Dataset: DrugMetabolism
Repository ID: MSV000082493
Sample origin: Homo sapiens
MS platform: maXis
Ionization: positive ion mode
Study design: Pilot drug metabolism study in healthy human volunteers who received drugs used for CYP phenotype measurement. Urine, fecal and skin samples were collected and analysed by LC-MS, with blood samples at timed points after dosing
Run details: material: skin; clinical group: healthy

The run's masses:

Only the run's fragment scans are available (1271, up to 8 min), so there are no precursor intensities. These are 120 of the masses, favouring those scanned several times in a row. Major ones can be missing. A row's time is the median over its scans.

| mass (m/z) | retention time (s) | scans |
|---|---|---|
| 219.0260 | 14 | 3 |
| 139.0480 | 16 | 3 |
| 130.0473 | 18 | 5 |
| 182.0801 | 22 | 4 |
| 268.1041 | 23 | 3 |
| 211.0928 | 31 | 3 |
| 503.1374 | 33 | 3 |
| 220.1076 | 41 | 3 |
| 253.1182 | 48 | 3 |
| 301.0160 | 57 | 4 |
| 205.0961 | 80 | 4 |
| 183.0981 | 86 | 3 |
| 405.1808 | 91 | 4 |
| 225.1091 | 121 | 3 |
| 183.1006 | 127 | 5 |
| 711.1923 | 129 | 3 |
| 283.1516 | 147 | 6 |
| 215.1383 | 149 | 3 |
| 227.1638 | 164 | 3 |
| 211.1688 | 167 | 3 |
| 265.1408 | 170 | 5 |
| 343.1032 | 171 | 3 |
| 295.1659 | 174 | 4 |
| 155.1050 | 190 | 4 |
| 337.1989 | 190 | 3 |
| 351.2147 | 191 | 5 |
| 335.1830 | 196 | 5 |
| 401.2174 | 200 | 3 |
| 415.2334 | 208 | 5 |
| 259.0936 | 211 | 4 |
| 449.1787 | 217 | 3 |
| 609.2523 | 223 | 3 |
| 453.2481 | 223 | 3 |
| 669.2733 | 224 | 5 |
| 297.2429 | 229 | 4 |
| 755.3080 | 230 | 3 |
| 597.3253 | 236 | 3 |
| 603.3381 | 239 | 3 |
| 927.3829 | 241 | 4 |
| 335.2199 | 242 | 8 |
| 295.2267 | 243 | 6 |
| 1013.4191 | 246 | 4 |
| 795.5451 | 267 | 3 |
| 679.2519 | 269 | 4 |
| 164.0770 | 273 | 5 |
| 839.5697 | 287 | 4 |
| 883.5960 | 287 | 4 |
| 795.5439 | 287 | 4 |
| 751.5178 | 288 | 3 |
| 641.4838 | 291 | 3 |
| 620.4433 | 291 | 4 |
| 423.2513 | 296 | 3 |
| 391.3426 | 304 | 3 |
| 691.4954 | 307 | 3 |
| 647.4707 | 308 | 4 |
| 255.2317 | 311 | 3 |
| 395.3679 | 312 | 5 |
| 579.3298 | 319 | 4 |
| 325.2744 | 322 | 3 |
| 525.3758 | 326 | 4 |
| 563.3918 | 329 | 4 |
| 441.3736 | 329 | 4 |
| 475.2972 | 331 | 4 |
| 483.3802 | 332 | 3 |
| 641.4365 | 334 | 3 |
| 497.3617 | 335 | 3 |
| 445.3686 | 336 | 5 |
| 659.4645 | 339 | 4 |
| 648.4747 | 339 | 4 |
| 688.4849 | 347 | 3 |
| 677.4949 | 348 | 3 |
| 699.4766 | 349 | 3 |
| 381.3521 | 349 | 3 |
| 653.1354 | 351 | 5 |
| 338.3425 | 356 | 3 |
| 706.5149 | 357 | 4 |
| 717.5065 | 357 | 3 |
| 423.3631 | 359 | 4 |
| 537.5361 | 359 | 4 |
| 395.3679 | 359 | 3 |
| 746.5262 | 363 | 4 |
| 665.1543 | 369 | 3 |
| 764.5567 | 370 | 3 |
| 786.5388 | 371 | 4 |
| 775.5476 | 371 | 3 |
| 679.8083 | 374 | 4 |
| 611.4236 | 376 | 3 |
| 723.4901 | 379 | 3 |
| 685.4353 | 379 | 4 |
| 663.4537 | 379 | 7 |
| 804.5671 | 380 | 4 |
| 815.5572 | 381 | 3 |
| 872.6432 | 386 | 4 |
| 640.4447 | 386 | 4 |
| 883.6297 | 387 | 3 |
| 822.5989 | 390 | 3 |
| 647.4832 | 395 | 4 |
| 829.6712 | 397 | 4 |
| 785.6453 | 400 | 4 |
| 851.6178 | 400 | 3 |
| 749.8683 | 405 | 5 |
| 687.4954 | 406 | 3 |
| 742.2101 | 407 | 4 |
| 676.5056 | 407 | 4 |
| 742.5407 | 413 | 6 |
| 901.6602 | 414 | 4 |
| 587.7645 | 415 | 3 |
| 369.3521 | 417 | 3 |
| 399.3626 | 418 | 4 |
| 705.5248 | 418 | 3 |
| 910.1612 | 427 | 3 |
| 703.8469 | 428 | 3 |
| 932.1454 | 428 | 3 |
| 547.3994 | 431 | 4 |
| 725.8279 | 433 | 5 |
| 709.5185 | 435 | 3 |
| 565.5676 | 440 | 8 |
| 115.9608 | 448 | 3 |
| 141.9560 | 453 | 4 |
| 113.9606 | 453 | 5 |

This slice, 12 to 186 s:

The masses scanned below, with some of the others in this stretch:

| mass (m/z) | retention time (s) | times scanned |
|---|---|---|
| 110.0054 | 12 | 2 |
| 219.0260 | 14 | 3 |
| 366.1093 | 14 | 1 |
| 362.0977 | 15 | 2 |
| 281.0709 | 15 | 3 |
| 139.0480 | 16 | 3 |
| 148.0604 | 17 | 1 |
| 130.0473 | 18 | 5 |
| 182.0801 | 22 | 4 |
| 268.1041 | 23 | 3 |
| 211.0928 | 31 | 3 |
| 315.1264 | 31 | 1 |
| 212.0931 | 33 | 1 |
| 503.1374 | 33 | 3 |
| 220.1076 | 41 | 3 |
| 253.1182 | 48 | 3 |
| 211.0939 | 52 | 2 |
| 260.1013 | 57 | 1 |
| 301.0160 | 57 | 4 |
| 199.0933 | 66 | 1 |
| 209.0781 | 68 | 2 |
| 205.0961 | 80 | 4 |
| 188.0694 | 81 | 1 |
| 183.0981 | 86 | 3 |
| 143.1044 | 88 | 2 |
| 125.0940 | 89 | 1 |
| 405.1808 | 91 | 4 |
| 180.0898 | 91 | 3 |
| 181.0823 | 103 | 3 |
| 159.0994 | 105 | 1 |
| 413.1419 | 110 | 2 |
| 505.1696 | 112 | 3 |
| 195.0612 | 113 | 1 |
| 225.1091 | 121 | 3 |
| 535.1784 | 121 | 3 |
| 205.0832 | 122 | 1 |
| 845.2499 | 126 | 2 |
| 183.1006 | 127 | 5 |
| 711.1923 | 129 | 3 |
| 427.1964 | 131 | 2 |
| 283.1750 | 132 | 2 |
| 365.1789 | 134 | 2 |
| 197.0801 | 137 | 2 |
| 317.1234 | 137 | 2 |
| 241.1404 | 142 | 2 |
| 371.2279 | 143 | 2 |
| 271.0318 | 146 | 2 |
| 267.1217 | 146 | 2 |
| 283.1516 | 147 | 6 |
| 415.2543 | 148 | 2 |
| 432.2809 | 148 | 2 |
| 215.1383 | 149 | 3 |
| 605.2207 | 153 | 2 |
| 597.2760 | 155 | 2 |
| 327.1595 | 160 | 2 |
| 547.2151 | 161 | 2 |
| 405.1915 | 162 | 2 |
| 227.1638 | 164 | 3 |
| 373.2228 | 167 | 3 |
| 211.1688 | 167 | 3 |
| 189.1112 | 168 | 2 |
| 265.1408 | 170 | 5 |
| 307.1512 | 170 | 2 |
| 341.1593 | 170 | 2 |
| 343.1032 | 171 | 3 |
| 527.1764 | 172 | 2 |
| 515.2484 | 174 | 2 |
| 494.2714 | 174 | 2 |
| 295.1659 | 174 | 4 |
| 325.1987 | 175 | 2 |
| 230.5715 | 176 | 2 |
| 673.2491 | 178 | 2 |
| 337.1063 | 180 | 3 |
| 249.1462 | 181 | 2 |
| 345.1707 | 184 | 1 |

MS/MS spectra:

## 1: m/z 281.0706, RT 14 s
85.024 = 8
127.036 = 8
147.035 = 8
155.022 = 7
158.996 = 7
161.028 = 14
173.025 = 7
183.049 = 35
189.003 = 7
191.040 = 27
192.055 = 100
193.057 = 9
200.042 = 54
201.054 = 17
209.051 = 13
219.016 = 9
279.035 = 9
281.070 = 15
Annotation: Probably not a sample metabolite as such: calcium adduct ion, CaC12H17O5+.

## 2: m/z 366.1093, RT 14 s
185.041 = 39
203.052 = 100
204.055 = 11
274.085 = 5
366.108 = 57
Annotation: Candidate ion formulas, none certain: C16H20N3O5S+ 0.12. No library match.

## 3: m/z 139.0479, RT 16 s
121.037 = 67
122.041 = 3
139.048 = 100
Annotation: Composition C4H8N2NaO2+; not identified further. This scan alone may not settle the call.
Peaks:
  m/z 121.037 C4H6N2NaO+

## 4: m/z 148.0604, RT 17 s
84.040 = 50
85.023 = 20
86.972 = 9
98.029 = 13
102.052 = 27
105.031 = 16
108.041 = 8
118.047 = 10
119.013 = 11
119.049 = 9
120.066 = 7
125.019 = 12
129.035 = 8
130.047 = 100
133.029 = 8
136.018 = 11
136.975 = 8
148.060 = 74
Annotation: Composition C5H10NO4+; not identified further.

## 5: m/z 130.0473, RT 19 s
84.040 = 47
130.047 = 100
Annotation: Ion formula probably C3H9NNaO3+. This scan alone may not settle the call.
Peaks:
  m/z 84.040 C2H7NNaO+
  m/z 130.047 C3H9NNaO3+ (precursor)

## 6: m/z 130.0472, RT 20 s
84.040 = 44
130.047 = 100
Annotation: Composition C3H9NNaO3+; not identified further. This scan alone may not settle the call.

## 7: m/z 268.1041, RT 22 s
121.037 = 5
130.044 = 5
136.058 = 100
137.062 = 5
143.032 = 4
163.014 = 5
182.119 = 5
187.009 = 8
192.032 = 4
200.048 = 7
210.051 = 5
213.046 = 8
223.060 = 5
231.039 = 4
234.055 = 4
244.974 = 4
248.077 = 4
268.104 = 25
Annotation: Ion formula probably C10H14N5O4+.
Structure candidates for C10H13N5O4 [M+H]+, most likely first:
  Adenosine, Nc1ncnc2c1ncn2C1OC(CO)C(O)C1O, p=0.23
  not listed, p=0.77
Peaks:
  m/z 210.051 C8H8N3O4+
  m/z 268.104 C10H14N5O4+ (precursor)

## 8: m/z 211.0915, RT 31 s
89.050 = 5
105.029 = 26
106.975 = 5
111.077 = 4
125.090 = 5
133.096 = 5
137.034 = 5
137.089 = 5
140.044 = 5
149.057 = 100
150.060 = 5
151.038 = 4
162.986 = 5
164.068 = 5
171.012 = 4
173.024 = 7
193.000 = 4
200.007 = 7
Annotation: Ion formula probably C9H16NaO4+. This scan alone may not settle the call.
Peaks:
  m/z 105.029 C5H6NaO+
  m/z 111.077 C5H12NaO+
  m/z 149.057 C7H10NaO2+

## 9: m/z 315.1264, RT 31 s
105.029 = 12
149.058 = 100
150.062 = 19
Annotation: Likely Diethylene glycol dibenzoate, O=C(OCCOCCOC(=O)c1ccccc1)c1ccccc1 (C18H18O5, [M+H]+).
Structure candidates for C18H18O5 [M+H]+, most likely first:
  Diethylene glycol dibenzoate, O=C(OCCOCCOC(=O)c1ccccc1)c1ccccc1, p=0.87
  not listed, p=0.13
Peaks:
  m/z 149.058 C9H9O2+ (*CCOC(=O)c1ccccc1)

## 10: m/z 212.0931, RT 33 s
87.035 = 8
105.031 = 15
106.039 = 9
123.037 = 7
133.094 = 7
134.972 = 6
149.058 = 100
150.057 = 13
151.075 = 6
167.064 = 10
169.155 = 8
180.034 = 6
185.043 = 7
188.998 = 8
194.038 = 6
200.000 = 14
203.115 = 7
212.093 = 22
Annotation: Likely formula C10H10O4 ([M+NH4]+, ion C10H14NO4+). This scan alone may not settle the call.
Structure candidates for C10H10O4 [M+NH4]+, most likely first:
  2-formyloxyethyl benzoate, O=COCCOC(=O)c1ccccc1 (in silico), p=0.14
  not listed, p=0.86
Peaks:
  m/z 149.058 C9H9O2+
  m/z 151.075 C9H11O2+
  m/z 212.093 C10H14NO4+ (precursor)

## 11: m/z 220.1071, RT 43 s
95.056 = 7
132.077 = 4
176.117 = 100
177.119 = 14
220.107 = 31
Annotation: Ion formula probably C11H14N3O2+. This spectrum alone may not be enough to confirm it.
Peaks:
  m/z 132.077 C4H10N3O2+
  m/z 176.117 C10H14N3+
  m/z 220.107 C11H14N3O2+ (precursor)

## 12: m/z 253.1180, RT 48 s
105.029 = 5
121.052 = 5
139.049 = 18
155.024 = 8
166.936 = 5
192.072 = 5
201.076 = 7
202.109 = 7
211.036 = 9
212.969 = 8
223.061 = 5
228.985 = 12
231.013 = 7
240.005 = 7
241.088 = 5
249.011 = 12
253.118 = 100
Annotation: Ion formula probably C12H17N2O4+. This scan alone may not settle the call.

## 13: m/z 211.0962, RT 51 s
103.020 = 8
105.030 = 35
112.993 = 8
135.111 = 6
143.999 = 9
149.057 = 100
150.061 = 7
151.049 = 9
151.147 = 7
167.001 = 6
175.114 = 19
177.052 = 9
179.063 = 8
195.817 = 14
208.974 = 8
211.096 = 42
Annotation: [M+H]+ of C11H14O4; best candidate, uncertain: 2-(2-Hydroxyethoxy)ethyl benzoate, O=C(OCCOCCO)c1ccccc1.
Structure candidates for C11H14O4 [M+H]+, most likely first:
  2-(2-Hydroxyethoxy)ethyl benzoate, O=C(OCCOCCO)c1ccccc1, p=0.52
  not listed, p=0.48
Peaks:
  m/z 149.057 C9H9O2+
  m/z 177.052 C10H9O3+
  m/z 211.096 C11H15O4+ (precursor)

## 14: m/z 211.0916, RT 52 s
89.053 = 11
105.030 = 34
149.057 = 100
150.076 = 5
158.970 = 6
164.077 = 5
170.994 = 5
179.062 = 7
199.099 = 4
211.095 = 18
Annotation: Ion formula probably C9H16NaO4+. This scan alone may not settle the call.
Peaks:
  m/z 105.030 C5H6NaO+
  m/z 149.057 C7H10NaO2+
  m/z 211.095 C9H16NaO4+ (precursor)

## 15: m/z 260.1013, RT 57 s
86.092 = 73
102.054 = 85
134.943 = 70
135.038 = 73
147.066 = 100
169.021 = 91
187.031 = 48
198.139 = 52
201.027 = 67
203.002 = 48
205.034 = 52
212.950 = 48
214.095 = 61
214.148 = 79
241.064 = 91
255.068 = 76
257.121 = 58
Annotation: Ion formula probably C13H14N3O3+. This scan alone may not settle the call. Much of the strong signal is not assigned to this ion.

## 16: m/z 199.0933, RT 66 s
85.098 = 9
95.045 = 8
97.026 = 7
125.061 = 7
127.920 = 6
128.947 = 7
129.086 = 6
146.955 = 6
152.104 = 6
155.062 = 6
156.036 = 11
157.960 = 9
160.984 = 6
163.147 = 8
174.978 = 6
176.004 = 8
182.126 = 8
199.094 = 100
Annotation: Ion formula probably C8H16NaO4+. Another ion of the same compound would help confirm this.

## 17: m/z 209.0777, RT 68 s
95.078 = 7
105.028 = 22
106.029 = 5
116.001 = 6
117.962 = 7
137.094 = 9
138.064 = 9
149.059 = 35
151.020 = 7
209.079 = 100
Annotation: Ion formula probably C9H14NaO4+. This scan alone may not settle the call.

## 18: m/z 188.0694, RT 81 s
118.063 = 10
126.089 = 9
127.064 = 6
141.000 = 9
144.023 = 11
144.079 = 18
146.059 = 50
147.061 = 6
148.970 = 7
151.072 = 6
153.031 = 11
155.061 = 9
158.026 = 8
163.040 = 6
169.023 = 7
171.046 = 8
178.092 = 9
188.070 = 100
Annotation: Composition C11H10NO2+; not identified further.

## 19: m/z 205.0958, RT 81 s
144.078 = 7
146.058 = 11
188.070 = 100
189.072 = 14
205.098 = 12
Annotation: Likely Tryptophan, NC(Cc1c[nH]c2ccccc12)C(=O)O (C11H12N2O2, [M+H]+). Class: Indoles and derivatives. This scan alone may not settle the call.
Structure candidates for C11H12N2O2 [M+H]+, most likely first:
  Tryptophan, NC(Cc1c[nH]c2ccccc12)C(=O)O, p=0.87
  not listed, p=0.13
Peaks:
  m/z 146.058 C9H8NO+
  m/z 188.070 C11H10NO2+
  m/z 205.098 C11H13N2O2+ (precursor)

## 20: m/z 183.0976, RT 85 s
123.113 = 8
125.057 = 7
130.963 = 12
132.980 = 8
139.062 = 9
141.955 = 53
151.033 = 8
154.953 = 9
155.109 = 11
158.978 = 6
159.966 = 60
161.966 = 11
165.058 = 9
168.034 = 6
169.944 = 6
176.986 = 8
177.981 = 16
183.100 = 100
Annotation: Reads as inorganic or metal-containing ion. This scan alone may not settle the call.

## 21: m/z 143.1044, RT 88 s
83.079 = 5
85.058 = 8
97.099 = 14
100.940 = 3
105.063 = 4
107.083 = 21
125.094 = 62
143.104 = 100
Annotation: Ion formula probably C6H16NaO2+. Another ion of the same compound would help confirm this.
Peaks:
  m/z 125.094 C6H14NaO+
  m/z 143.104 C6H16NaO2+ (precursor)

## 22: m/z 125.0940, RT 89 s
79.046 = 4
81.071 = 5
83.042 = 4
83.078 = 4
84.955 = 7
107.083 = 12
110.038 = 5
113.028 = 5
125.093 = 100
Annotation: [M+Na]+ of C6H14O; best candidate, uncertain: 1-Hexanol, CCCCCCO.

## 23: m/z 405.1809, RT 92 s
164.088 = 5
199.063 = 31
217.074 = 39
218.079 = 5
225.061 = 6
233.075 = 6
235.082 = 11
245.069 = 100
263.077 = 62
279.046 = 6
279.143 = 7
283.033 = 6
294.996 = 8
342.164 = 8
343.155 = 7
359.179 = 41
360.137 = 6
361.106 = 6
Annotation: Ion formula probably C24H25N2O4+. This scan alone may not settle the call.
Peaks:
  m/z 217.074 C15H9N2+
  m/z 245.069 C16H9N2O+

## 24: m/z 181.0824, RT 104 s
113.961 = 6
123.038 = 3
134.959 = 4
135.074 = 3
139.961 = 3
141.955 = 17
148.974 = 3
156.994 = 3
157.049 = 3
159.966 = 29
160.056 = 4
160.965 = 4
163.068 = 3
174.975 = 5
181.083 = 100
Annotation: Reads as inorganic or metal-containing ion. This scan alone may not settle the call.

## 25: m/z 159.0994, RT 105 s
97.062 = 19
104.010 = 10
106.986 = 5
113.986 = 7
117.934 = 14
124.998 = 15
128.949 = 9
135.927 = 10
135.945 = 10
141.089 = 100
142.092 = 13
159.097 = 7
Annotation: Ion formula probably C6H16NaO3+. Another ion of the same compound would help confirm this.
Peaks:
  m/z 97.062 C4H10NaO+
  m/z 141.089 C6H14NaO2+
  m/z 159.097 C6H16NaO3+ (precursor)

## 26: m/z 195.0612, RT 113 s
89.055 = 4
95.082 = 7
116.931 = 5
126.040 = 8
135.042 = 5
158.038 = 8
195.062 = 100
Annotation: Ion formula probably C8H12NaO4+. This scan alone may not settle the call.

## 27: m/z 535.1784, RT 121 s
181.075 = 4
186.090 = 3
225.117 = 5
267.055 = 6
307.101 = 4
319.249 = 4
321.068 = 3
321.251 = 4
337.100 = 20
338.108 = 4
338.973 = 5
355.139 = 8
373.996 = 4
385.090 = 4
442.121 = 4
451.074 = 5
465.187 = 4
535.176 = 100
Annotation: Ion formula probably C25H26F3N4O6+. This scan alone may not settle the call.
Peaks:
  m/z 465.187 C25H26FN4O4+
  m/z 535.176 C25H26F3N4O6+ (precursor)

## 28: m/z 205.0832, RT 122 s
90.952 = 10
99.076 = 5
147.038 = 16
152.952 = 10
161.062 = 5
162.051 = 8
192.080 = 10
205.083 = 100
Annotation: Ion formula probably C10H14NaO3+. This scan alone may not settle the call.

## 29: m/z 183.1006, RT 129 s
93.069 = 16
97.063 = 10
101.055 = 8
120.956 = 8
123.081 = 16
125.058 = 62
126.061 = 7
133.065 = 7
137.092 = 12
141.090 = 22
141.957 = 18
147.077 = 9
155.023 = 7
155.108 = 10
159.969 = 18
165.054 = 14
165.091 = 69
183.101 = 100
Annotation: Likely formula C10H14O3 ([M+H]+, ion C10H15O3+).
Structure candidates for C10H14O3 [M+H]+, most likely first:
  2-(2-oxopropyl)-3-propan-2-yl-2H-furan-5-one, CC(=O)CC1OC(=O)C=C1C(C)C, p=0.10
  UNII-14V1A0283O, CC(=O)CCC1=CC(=O)OC1(C)C, p=0.08
  3-[(E)-hex-2-enyl]oxolane-2,5-dione, CCCC=CCC1CC(=O)OC1=O, p=0.05
  5-(2-oxopropyl)-5-propan-2-ylfuran-2-one, CC(=O)CC1(C(C)C)C=CC(=O)O1, p=0.04
  not listed, p=0.73
Peaks:
  m/z 93.069 C7H9+
  m/z 97.063 C6H9O+
  m/z 123.081 C8H11O+
  m/z 125.058 C7H9O2+
  m/z 133.065 C9H9O+
  m/z 141.090 C8H13O2+
  m/z 155.108 C9H15O2+
  m/z 165.091 C10H13O2+
  m/z 183.101 C10H15O3+ (precursor)

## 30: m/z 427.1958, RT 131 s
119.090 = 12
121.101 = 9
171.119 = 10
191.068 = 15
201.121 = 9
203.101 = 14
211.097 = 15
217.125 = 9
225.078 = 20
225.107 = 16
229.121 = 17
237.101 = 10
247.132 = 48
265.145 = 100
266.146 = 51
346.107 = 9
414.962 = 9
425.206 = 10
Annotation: Likely formula C21H30O9 ([M+H]+, ion C21H31O9+). This scan alone may not settle the call.
Peaks:
  m/z 121.101 C9H13+
  m/z 191.068 C11H11O3+
  m/z 211.097 C11H15O4+
  m/z 229.121 C15H17O2+
  m/z 247.132 C15H19O3+
  m/z 265.145 C15H21O4+

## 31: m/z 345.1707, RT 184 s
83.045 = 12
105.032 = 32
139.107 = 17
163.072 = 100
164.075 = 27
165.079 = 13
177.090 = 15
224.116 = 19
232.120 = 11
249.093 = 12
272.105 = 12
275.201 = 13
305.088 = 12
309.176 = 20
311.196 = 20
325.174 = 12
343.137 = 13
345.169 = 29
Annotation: Ion formula probably C20H25O5+. This scan alone may not settle the call. Much of the strong signal is not assigned to this ion.

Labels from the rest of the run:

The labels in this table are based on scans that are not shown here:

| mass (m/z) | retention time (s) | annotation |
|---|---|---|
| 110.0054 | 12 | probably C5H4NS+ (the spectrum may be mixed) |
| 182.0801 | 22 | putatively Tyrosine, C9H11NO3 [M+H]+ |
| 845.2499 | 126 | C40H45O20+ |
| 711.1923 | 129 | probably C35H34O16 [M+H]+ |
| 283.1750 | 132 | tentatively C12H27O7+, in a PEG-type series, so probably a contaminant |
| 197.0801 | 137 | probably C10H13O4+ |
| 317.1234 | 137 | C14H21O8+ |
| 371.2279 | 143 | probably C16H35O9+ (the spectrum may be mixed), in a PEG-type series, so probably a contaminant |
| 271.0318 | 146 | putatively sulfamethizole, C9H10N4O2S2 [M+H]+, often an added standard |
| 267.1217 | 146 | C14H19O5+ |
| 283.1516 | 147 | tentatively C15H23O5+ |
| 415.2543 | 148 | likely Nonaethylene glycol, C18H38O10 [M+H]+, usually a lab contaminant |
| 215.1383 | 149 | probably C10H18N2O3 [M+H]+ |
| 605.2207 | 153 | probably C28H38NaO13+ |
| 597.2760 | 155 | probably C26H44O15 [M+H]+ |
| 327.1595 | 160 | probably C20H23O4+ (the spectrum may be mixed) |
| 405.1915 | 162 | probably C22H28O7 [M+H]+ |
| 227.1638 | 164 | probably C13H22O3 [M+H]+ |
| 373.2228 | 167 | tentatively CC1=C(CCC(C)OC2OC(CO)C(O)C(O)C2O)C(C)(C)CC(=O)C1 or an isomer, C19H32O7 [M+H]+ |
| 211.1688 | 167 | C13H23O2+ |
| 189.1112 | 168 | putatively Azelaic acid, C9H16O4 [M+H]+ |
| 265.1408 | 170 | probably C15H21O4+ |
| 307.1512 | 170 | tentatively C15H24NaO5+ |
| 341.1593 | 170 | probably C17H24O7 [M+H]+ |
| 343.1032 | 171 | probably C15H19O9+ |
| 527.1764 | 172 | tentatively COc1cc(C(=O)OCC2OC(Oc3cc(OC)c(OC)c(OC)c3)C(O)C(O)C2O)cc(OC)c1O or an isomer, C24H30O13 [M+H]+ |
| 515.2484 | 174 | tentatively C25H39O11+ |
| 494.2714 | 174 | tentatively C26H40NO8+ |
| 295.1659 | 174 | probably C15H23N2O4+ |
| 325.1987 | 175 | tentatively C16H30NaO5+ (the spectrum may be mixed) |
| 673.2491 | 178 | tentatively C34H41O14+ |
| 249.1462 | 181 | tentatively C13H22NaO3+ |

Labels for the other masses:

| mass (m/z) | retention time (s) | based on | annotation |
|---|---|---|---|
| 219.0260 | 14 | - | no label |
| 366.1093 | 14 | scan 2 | no label |
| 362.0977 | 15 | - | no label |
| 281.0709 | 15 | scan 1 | probably a calcium adduct ion |
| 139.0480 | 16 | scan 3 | probably C4H8N2NaO2+ |
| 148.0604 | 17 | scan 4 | probably C5H10NO4+ |
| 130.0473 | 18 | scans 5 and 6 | tentatively C3H9NNaO3+ |
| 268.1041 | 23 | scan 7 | tentatively C10H14N5O4+ |
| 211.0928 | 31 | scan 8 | tentatively C9H16NaO4+ |
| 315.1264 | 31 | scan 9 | likely Diethylene glycol dibenzoate, C18H18O5 [M+H]+, usually a lab contaminant |
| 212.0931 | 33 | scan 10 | probably C10H10O4 [M+NH4]+ |
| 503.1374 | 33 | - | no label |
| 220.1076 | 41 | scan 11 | tentatively C11H14N3O2+ |
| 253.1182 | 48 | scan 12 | tentatively C12H17N2O4+ |
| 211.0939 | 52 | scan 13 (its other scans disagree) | tentatively 2-(2-Hydroxyethoxy)ethyl benzoate, C11H14O4 [M+H]+, usually a lab contaminant |
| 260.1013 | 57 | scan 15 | tentatively C13H14N3O3+ (the spectrum may be mixed) |
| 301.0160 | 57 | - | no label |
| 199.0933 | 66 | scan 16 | tentatively C8H16NaO4+ |
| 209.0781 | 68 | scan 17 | tentatively C9H14NaO4+ |
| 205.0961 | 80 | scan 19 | likely Tryptophan, C11H12N2O2 [M+H]+ |
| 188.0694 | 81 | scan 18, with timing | probably [M+H-NH3]+ of the molecule that gives 205.0961 (likely Tryptophan) |
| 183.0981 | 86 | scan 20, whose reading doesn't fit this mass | no label |
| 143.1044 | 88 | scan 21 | tentatively C6H16NaO2+ |
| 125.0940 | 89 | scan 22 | tentatively 1-Hexanol, C6H14O [M+Na]+ |
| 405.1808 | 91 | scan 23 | tentatively C24H25N2O4+ |
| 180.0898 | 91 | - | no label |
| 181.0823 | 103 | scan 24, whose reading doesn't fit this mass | no label |
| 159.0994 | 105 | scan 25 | tentatively C6H16NaO3+ |
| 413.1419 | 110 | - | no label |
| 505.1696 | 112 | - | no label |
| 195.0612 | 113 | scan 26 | tentatively C8H12NaO4+ |
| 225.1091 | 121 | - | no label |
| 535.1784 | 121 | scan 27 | tentatively C25H26F3N4O6+ |
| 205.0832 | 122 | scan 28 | tentatively C10H14NaO3+ |
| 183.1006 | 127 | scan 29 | probably C10H14O3 [M+H]+ |
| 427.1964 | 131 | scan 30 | probably C21H30O9 [M+H]+ |
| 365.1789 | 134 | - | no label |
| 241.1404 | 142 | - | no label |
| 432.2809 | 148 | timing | probably [M+NH4]+ of the molecule that gives 415.2543 (likely Nonaethylene glycol), usually a lab contaminant |
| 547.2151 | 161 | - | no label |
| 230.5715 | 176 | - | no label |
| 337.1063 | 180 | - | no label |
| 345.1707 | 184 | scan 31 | tentatively C20H25O5+ (the spectrum may be mixed) |

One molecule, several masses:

- At 80 s, 2 masses probably come from one molecule, likely Tryptophan (C11H12N2O2): 205.0961 [M+H]+ and 188.0694 [M+H-NH3]+.
- At 148 s, 2 masses probably come from one molecule, likely Nonaethylene glycol (C18H38O10), usually a lab contaminant: 415.2543 [M+H]+ and 432.2809 [M+NH4]+.